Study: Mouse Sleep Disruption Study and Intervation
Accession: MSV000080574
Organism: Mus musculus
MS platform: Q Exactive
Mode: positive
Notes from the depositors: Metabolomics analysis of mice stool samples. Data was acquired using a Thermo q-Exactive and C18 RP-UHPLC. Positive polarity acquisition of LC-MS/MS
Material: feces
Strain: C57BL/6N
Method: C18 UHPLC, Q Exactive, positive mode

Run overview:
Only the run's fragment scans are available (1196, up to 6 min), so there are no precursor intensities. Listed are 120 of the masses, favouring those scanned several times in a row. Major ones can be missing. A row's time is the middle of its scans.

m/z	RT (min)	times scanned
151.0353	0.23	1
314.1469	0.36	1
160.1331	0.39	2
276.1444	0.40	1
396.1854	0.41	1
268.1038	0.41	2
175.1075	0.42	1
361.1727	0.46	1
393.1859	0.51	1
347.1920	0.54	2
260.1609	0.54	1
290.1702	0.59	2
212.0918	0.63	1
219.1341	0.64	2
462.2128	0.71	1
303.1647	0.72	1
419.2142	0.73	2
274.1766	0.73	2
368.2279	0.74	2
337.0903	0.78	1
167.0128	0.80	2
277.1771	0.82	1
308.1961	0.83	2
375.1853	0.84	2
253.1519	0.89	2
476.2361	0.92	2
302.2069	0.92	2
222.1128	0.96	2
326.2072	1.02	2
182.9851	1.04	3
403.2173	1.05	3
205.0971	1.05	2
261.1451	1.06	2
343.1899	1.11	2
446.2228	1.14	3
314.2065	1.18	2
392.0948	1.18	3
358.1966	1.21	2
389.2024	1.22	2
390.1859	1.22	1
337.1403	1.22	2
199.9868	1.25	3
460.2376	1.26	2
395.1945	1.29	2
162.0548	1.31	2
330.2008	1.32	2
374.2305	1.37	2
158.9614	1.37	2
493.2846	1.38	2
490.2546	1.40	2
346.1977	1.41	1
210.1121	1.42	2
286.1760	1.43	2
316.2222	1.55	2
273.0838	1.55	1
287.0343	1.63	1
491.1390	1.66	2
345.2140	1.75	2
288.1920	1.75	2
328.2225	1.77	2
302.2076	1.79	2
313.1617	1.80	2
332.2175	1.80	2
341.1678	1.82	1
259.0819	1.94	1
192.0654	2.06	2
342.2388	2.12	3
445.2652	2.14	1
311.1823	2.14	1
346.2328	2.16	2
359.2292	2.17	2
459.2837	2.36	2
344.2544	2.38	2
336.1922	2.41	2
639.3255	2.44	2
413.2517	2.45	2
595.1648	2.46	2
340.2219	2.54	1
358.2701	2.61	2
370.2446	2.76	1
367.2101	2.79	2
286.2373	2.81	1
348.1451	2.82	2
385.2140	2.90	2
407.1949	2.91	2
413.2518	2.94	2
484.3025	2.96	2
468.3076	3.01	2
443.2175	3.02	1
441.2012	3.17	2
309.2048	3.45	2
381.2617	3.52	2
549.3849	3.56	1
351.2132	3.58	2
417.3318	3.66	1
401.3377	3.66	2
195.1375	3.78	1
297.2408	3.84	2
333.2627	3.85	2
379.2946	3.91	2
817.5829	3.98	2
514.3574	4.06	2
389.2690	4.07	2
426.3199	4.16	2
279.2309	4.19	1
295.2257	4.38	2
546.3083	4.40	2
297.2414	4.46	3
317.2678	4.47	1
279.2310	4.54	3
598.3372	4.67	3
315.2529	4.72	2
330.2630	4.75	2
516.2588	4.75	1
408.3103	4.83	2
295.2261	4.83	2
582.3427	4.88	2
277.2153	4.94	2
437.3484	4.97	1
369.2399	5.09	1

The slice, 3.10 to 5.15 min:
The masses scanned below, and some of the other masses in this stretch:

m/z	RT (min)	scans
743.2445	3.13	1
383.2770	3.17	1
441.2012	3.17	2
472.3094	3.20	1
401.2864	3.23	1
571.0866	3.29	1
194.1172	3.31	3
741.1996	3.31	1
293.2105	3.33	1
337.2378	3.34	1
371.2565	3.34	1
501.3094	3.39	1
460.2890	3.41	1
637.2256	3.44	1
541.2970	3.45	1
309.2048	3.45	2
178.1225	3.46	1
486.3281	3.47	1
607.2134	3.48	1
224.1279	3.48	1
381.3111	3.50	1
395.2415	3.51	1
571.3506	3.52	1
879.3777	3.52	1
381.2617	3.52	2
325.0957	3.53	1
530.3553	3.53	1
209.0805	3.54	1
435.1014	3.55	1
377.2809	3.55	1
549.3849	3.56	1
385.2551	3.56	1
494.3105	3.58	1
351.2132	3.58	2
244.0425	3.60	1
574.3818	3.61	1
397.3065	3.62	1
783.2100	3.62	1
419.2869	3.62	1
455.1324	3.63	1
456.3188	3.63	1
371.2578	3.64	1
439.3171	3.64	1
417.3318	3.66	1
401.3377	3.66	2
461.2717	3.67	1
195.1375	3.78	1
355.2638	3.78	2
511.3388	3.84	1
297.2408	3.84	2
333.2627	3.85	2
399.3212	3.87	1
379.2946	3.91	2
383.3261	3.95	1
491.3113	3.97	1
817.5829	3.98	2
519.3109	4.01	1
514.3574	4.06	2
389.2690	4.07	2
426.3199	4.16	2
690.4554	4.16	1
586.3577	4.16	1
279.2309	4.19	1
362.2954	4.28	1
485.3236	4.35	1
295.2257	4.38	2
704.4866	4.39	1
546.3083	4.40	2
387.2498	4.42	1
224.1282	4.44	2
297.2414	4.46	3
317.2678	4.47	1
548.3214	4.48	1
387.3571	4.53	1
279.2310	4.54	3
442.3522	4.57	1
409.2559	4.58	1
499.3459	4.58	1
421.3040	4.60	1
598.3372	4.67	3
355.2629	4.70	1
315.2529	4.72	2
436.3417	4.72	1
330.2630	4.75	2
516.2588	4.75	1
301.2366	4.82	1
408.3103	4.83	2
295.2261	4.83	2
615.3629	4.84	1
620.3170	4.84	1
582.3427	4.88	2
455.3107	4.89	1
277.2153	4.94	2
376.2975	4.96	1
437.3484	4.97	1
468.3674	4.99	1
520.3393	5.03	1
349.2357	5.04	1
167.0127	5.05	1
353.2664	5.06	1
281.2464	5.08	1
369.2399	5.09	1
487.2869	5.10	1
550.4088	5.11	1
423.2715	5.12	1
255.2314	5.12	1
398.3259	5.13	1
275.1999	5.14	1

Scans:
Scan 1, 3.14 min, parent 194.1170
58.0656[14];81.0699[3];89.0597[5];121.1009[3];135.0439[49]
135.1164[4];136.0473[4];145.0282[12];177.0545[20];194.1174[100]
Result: Fragments: 135.1164 C10H15+, 135.0439 C8H7O2+, 81.0699 C6H9+, 58.0656 C3H8N+. Tentative composition C11H16NO2+.
Candidates for C11H16NO2 [M]+, with the chance of each: (4-carboxyphenyl)methyl-trimethylazanium, C[N+](C)(C)Cc1ccc(C(=O)O)cc1: 0.16 | not listed: 0.84

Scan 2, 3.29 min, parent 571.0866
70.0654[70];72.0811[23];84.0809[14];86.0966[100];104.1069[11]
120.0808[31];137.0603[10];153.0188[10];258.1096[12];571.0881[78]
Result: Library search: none. Formula: undetermined. Small ions: 120.0808 C8H10N+, 86.0966 C5H12N+, 84.0809 C5H10N+, 72.0811 C4H10N+, 70.0654 C4H8N+.

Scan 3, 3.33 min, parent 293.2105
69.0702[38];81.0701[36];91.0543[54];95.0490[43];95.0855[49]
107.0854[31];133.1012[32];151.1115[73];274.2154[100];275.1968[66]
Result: The ion is C18H29O3+.

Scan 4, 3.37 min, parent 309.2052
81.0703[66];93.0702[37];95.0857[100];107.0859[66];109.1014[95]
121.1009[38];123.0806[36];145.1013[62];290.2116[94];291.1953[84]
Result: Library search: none. Formula: undetermined. Precursor loses H2O to 291.1953. Small ions: 145.1013 C11H13+, 109.1014 C8H13+, 107.0859 C8H11+, 95.0857 C7H11+, 81.0703 C6H9+.

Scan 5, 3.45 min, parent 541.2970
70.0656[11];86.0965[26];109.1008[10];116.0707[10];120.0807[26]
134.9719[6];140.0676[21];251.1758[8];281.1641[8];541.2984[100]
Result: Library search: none. Formula: undetermined. Small ions: 120.0807 C8H10N+, 116.0707 C5H10NO2+, 109.1008 C8H13+, 86.0965 C5H12N+, 70.0656 C4H8N+.

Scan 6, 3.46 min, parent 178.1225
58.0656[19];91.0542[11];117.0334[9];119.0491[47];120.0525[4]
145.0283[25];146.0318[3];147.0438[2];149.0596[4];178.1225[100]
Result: Likely formula C11H16NO ([M]+, ion C11H16NO+). A better scan would help confirm this.
Candidates for C11H16NO [M]+, with the chance of each: (3-formylphenyl)methyl-trimethylazanium, C[N+](C)(C)Cc1cccc(C=O)c1: 0.23 | trimethyl(phenacyl)azanium, C[N+](C)(C)CC(=O)c1ccccc1: 0.13 | (2-formylphenyl)methyl-trimethylazanium, C[N+](C)(C)Cc1ccccc1C=O: 0.08 | (4-formylphenyl)methyl-trimethylazanium, C[N+](C)(C)Cc1ccc(C=O)cc1: 0.03 | not listed: 0.53

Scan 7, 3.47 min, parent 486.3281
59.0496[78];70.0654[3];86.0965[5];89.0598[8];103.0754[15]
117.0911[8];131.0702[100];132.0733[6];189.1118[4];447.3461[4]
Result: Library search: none. Ranked ion formulas (unconfirmed): C22H48NO10+, score 0.11. Small ions: 89.0598 C4H9O2+, 59.0496 C3H7O+.

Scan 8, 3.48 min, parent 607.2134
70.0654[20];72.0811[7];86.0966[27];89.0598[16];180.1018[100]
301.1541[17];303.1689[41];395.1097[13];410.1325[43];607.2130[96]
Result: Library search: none. Formula: undetermined. Small ions: 89.0598 C4H9O2+, 86.0966 C5H12N+, 72.0811 C4H10N+, 70.0654 C4H8N+.

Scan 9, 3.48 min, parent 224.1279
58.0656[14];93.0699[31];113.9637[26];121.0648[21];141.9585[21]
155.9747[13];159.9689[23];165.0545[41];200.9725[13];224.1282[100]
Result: Assigned ions: 165.0545 C9H9O3+, 121.0648 C8H9O+, 93.0699 C7H9+, 58.0656 C3H8N+. Tentative composition C12H18NO3+.

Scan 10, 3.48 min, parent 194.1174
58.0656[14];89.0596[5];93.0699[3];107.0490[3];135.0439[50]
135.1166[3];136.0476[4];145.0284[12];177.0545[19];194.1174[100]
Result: Tentative composition C11H16NO2+.
Candidates for C11H16NO2 [M]+, with the chance of each: (4-carboxyphenyl)methyl-trimethylazanium, C[N+](C)(C)Cc1ccc(C(=O)O)cc1: 0.16 | not listed: 0.84

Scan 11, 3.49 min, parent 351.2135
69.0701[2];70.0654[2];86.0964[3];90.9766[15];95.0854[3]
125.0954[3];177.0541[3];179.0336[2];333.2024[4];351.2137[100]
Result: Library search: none. Formula: undetermined. Precursor loses H2O to 333.2024. Small ions: 95.0854 C7H11+, 86.0964 C5H12N+, 70.0654 C4H8N+, 69.0701 C5H9+.

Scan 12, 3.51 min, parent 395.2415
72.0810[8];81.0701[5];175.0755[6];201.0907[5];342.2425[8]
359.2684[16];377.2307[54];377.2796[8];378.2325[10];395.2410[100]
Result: Likely formula C20H36O6 ([M+Na]+, ion C20H36NaO6+). A better scan would help confirm this.

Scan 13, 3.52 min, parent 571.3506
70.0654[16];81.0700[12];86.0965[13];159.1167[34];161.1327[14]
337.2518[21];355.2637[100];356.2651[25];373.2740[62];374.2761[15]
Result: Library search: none. Ranked ion formulas (unconfirmed): C29H52N2O7P+, score 0.16. Small ions: 161.1327 C12H17+, 159.1167 C12H15+, 86.0965 C5H12N+, 81.0700 C6H9+, 70.0654 C4H8N+.

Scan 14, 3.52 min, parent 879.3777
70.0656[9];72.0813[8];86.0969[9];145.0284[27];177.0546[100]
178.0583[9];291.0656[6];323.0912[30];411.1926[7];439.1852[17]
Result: Tentative composition C48H55N4O12+. A better scan would help confirm this.

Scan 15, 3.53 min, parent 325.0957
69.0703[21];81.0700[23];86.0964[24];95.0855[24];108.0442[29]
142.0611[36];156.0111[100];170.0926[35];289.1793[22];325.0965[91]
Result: Likely formula C13H16N4O4S ([M+H]+, ion C13H17N4O4S+).

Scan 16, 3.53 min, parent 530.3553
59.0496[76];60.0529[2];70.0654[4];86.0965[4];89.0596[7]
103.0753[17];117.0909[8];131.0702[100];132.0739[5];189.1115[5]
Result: Tentative composition C24H52NO11+.

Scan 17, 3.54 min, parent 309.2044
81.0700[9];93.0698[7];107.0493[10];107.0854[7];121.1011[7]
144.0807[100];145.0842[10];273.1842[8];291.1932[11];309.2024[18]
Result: The ion is C18H29O4+. Some main peaks are unassigned, so the spectrum may be mixed.

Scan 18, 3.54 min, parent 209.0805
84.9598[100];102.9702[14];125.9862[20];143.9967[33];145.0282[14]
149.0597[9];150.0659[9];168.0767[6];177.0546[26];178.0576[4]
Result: The ion is C11H13O4+. A better scan would help confirm this. Some main peaks are unassigned, so the spectrum may be mixed.

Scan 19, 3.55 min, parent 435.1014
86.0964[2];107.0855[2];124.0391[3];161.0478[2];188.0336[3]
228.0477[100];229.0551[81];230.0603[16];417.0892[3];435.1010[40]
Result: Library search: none. Ranked ion formulas (unconfirmed): C19H19N2O10+, score 0.45; C17H20N2NaO10+, score 0.11.

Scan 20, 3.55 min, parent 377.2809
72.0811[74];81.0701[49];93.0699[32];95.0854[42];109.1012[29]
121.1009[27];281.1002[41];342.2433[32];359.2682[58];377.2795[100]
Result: Tentative composition C22H37N2O3+.

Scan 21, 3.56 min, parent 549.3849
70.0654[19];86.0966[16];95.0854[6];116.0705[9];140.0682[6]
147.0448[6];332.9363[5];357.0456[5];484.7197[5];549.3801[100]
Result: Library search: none. Formula: undetermined. Small ions: 116.0705 C5H10NO2+, 95.0854 C7H11+, 86.0966 C5H12N+, 70.0654 C4H8N+.

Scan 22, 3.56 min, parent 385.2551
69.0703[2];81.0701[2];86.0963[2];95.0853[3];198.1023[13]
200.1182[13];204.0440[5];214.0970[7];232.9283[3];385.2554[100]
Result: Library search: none. Formula: undetermined. Small ions: 95.0853 C7H11+, 86.0963 C5H12N+, 81.0701 C6H9+, 69.0703 C5H9+.

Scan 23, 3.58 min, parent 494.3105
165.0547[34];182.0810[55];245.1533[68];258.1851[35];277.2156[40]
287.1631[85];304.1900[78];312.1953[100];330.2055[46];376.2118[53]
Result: Assigned product ions: 304.1900 C18H26NO3+, 287.1631 C18H23O3+, 245.1533 C16H21O2+. Likely formula C27H43NO7 ([M+H]+, ion C27H44NO7+).

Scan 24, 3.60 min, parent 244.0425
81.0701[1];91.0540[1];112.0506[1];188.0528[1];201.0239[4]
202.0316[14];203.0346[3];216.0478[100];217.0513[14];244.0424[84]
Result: Fragments: 216.0478 C12H10NOS+, 202.0316 C11H8NOS+. Likely formula C13H9NO2S ([M+H]+, ion C13H10NO2S+).

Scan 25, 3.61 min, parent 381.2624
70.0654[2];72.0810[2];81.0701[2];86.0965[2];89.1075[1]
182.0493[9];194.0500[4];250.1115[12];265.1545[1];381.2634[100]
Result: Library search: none. Formula: undetermined. Small ions: 89.1075 C4H13N2+, 86.0965 C5H12N+, 81.0701 C6H9+, 72.0810 C4H10N+, 70.0654 C4H8N+.

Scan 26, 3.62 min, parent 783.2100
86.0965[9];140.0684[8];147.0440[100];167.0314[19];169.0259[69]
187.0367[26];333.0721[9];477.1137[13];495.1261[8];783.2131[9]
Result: Likely formula C36H40O18 ([M+Na]+, ion C36H40NaO18+).

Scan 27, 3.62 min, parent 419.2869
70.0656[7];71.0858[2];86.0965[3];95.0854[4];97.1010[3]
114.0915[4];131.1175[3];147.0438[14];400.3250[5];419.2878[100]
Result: Tentative composition C22H40N2NaO4+. This ion alone may not settle the call.

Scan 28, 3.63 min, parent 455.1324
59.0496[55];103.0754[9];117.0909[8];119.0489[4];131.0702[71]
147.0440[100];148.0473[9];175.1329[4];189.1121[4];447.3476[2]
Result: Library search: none. Ranked ion formulas (unconfirmed): C16H27N2O11S+, score 0.11. Small ions: 59.0496 C3H7O+.

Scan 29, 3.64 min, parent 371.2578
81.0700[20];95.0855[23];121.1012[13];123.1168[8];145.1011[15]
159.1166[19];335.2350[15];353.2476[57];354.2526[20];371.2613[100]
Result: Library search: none. Formula: undetermined. Precursor loses H2O to 353.2476. Small ions: 159.1166 C12H15+, 145.1011 C11H13+, 121.1012 C9H13+, 95.0855 C7H11+, 81.0700 C6H9+.

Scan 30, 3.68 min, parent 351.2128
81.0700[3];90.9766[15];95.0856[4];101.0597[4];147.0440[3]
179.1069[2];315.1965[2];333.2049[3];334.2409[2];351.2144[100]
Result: Tentative composition C18H32NaO5+. A better scan would help confirm this.

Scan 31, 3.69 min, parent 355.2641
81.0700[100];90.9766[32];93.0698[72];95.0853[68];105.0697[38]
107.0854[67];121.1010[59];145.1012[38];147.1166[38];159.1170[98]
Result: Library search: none. Formula: undetermined. Small ions: 159.1170 C12H15+, 107.0854 C8H11+, 95.0853 C7H11+, 93.0698 C7H9+, 81.0700 C6H9+.

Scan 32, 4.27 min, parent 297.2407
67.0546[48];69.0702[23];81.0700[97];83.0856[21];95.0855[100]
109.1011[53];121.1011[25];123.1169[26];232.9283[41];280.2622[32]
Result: Assigned product ions: 95.0855 C7H11+, 81.0700 C6H9+. A weak lead: FA 18:1;O2, C18H34O4, [M+H-H2O]+.

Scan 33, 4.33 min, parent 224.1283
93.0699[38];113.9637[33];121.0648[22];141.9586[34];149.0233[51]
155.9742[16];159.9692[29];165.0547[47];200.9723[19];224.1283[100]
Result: The ion is C12H18NO3+. A better scan would help confirm this.

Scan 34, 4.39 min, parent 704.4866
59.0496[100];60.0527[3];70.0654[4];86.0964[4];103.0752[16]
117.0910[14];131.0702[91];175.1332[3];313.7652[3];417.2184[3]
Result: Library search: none. Ranked ion formulas (unconfirmed): C44H66NO6+, score 0.21. Small ions: 59.0496 C3H7O+.

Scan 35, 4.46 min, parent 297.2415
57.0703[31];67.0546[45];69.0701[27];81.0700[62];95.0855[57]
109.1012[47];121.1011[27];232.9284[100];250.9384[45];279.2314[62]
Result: The ion is C18H33O3+.

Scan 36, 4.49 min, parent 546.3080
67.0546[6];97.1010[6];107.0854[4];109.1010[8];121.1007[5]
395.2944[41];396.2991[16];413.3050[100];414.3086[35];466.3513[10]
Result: The ion is C27H48NO8S+. A better scan would help confirm this.

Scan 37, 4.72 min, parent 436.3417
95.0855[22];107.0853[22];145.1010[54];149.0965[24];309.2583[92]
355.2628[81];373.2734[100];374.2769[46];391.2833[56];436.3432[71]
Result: Assigned ions: 373.2734 C24H37O3+, 355.2628 C24H35O2+, 309.2583 C23H33+. Likely formula C26H42O4 ([M+NH4]+, ion C26H46NO4+). Class: Steroids and steroid derivatives.
Candidates for C26H42O4 [M+NH4]+, with the chance of each: CCOC(=O)CCC(C)C1CCC2C3CCC4CC(O)CCC4(C)C3CC(=O)C12C (in silico): 0.13 | COC(=O)CCC(C)C1CCC2C3CCC4CC(OC)CCC4(C)C3CC(=O)C12C: 0.06 | not listed: 0.81

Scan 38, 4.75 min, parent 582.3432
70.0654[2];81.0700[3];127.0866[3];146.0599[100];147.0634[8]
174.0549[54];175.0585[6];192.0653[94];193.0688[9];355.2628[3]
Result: Tentative composition C34H48NO7+.

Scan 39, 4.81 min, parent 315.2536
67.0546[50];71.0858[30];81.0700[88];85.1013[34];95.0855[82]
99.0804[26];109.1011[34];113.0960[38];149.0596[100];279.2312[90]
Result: The ion is C18H35O4+.

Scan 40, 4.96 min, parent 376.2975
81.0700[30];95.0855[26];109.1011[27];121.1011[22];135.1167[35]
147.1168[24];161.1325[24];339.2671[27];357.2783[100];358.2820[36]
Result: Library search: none. Formula: undetermined. Small ions: 147.1168 C11H15+, 135.1167 C10H15+, 109.1011 C8H13+, 95.0855 C7H11+, 81.0700 C6H9+.

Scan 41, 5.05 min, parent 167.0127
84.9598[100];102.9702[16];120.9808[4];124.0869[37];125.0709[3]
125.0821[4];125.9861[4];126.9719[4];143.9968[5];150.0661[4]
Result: Likely inorganic or metal-containing ion.

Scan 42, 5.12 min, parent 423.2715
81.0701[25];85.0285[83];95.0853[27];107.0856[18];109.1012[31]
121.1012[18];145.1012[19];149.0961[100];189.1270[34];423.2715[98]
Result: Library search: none. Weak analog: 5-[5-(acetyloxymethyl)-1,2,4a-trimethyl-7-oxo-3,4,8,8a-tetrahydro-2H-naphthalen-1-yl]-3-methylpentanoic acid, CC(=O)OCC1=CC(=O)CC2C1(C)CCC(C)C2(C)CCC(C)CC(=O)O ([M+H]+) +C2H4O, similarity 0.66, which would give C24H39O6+. Ranked ion formulas (unconfirmed): C24H39O6+, score 0.15. Small ions: 145.1012 C11H13+, 109.1012 C8H13+, 95.0853 C7H11+, 85.0285 C4H5O2+, 81.0701 C6H9+.

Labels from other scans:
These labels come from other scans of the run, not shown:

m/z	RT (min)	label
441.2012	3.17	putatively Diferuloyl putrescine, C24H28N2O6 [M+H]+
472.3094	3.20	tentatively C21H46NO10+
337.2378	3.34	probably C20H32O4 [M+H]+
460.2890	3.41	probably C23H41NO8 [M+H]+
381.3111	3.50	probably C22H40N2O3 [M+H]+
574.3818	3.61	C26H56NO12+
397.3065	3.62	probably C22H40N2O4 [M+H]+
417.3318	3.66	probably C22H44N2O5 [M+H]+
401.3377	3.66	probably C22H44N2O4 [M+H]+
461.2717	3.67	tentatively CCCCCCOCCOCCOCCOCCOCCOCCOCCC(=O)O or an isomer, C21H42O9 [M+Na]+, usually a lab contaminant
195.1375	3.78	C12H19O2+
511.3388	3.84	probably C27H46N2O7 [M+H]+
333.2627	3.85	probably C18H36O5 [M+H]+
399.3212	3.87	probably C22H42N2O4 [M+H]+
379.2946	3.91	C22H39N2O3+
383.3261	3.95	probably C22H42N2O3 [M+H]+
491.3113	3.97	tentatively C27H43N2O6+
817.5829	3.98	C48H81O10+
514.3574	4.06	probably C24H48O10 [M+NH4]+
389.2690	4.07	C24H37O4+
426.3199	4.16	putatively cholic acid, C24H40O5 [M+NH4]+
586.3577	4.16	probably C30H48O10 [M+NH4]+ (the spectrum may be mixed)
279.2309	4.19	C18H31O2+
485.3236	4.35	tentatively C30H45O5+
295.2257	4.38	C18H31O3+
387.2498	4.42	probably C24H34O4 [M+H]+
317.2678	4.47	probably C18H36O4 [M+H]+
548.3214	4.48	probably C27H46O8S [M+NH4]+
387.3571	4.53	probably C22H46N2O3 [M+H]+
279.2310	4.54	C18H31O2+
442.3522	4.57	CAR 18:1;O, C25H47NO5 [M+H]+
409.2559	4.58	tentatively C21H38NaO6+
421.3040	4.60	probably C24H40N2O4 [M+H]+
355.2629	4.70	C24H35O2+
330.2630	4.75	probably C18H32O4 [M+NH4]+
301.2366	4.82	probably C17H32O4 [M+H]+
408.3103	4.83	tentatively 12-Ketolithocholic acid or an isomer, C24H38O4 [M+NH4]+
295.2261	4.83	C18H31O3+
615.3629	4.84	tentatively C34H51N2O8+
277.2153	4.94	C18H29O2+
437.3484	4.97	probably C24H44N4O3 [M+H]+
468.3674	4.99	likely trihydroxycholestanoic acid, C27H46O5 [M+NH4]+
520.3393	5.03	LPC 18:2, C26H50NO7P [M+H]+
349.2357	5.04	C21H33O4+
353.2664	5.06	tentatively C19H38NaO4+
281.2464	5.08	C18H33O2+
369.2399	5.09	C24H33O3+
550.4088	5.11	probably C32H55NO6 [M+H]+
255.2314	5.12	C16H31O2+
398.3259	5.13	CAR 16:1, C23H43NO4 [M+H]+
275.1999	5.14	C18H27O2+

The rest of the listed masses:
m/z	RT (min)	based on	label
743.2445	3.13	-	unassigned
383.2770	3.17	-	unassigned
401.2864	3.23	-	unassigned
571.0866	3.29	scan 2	unassigned
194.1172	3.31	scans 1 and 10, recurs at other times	tentatively C11H16NO2+ (perhaps background, or a peak's tail)
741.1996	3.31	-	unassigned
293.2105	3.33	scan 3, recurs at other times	C18H29O3+ (perhaps background, or a peak's tail)
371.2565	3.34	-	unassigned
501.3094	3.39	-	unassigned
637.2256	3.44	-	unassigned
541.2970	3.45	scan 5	unassigned
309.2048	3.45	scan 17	probably C18H29O4+ (the spectrum may be mixed)
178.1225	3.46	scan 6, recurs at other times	probably C11H16NO [M]+ (perhaps background, or a peak's tail)
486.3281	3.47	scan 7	unassigned
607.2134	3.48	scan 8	unassigned
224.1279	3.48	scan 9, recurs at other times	tentatively C12H18NO3+ (perhaps background, or a peak's tail)
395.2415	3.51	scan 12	probably C20H36O6 [M+Na]+
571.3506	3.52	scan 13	unassigned
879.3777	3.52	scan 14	tentatively C48H55N4O12+
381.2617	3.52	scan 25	unassigned
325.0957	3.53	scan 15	probably C13H16N4O4S [M+H]+
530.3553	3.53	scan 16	tentatively C24H52NO11+
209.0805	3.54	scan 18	probably C11H13O4+ (the spectrum may be mixed)
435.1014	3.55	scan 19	unassigned
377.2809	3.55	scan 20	tentatively C22H37N2O3+
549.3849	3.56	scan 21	unassigned
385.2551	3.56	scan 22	unassigned
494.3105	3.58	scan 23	probably C27H43NO7 [M+H]+
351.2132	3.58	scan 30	tentatively C18H32NaO5+
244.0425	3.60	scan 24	probably C13H9NO2S [M+H]+
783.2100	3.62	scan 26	probably C36H40O18 [M+Na]+
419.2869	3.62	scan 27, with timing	probably [M+Na]+ of the molecule that gives 397.3065 (C22H40N2O4)
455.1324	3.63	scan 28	unassigned
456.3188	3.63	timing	probably [M+NH4]+ of the molecule that gives 461.2717 (tentatively CCCCCCOCCOCCOCCOCCOCCOCCOCCC(=O)O or an isomer), usually a lab contaminant
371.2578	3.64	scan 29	unassigned
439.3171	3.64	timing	probably [M+Na]+ of the molecule that gives 417.3318 (C22H44N2O5)
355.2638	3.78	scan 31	unassigned
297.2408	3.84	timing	probably [M+H-2H2O]+ of the molecule that gives 333.2627 (C18H36O5)
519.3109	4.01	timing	probably [M+Na]+ of the molecule that gives 514.3574 (C24H48O10)
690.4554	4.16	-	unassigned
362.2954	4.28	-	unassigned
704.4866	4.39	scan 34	unassigned
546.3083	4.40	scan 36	probably C27H48NO8S+
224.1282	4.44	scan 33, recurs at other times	probably C12H18NO3+ (perhaps background, or a peak's tail)
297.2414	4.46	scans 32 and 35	tentatively FA 18:1;O2, C18H34O4 [M+H-H2O]+
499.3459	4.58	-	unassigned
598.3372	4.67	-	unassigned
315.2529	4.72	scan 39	C18H35O4+
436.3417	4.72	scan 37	probably C26H42O4 [M+NH4]+
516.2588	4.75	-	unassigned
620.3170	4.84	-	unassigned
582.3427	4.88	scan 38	tentatively C34H48NO7+
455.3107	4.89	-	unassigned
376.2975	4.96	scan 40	unassigned
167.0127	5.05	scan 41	probably an inorganic or metal-containing ion
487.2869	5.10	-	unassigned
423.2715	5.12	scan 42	unassigned

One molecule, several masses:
- At 3.62 min, 2 masses probably come from one molecule, C22H40N2O4: 397.3065 [M+H]+ and 419.2869 [M+Na]+.
- At 3.66 min, 2 masses probably come from one molecule, C22H44N2O5: 417.3318 [M+H]+ and 439.3171 [M+Na]+.
- At 3.67 min, 2 masses probably come from one molecule, tentatively CCCCCCOCCOCCOCCOCCOCCOCCOCCC(=O)O or an isomer (C21H42O9), usually a lab contaminant: 461.2717 [M+Na]+ and 456.3188 [M+NH4]+.
- At 3.85 min, 2 masses probably come from one molecule, C18H36O5: 333.2627 [M+H]+ and 297.2408 [M+H-2H2O]+.
- At 4.06 min, 2 masses probably come from one molecule, C24H48O10: 514.3574 [M+NH4]+ and 519.3109 [M+Na]+.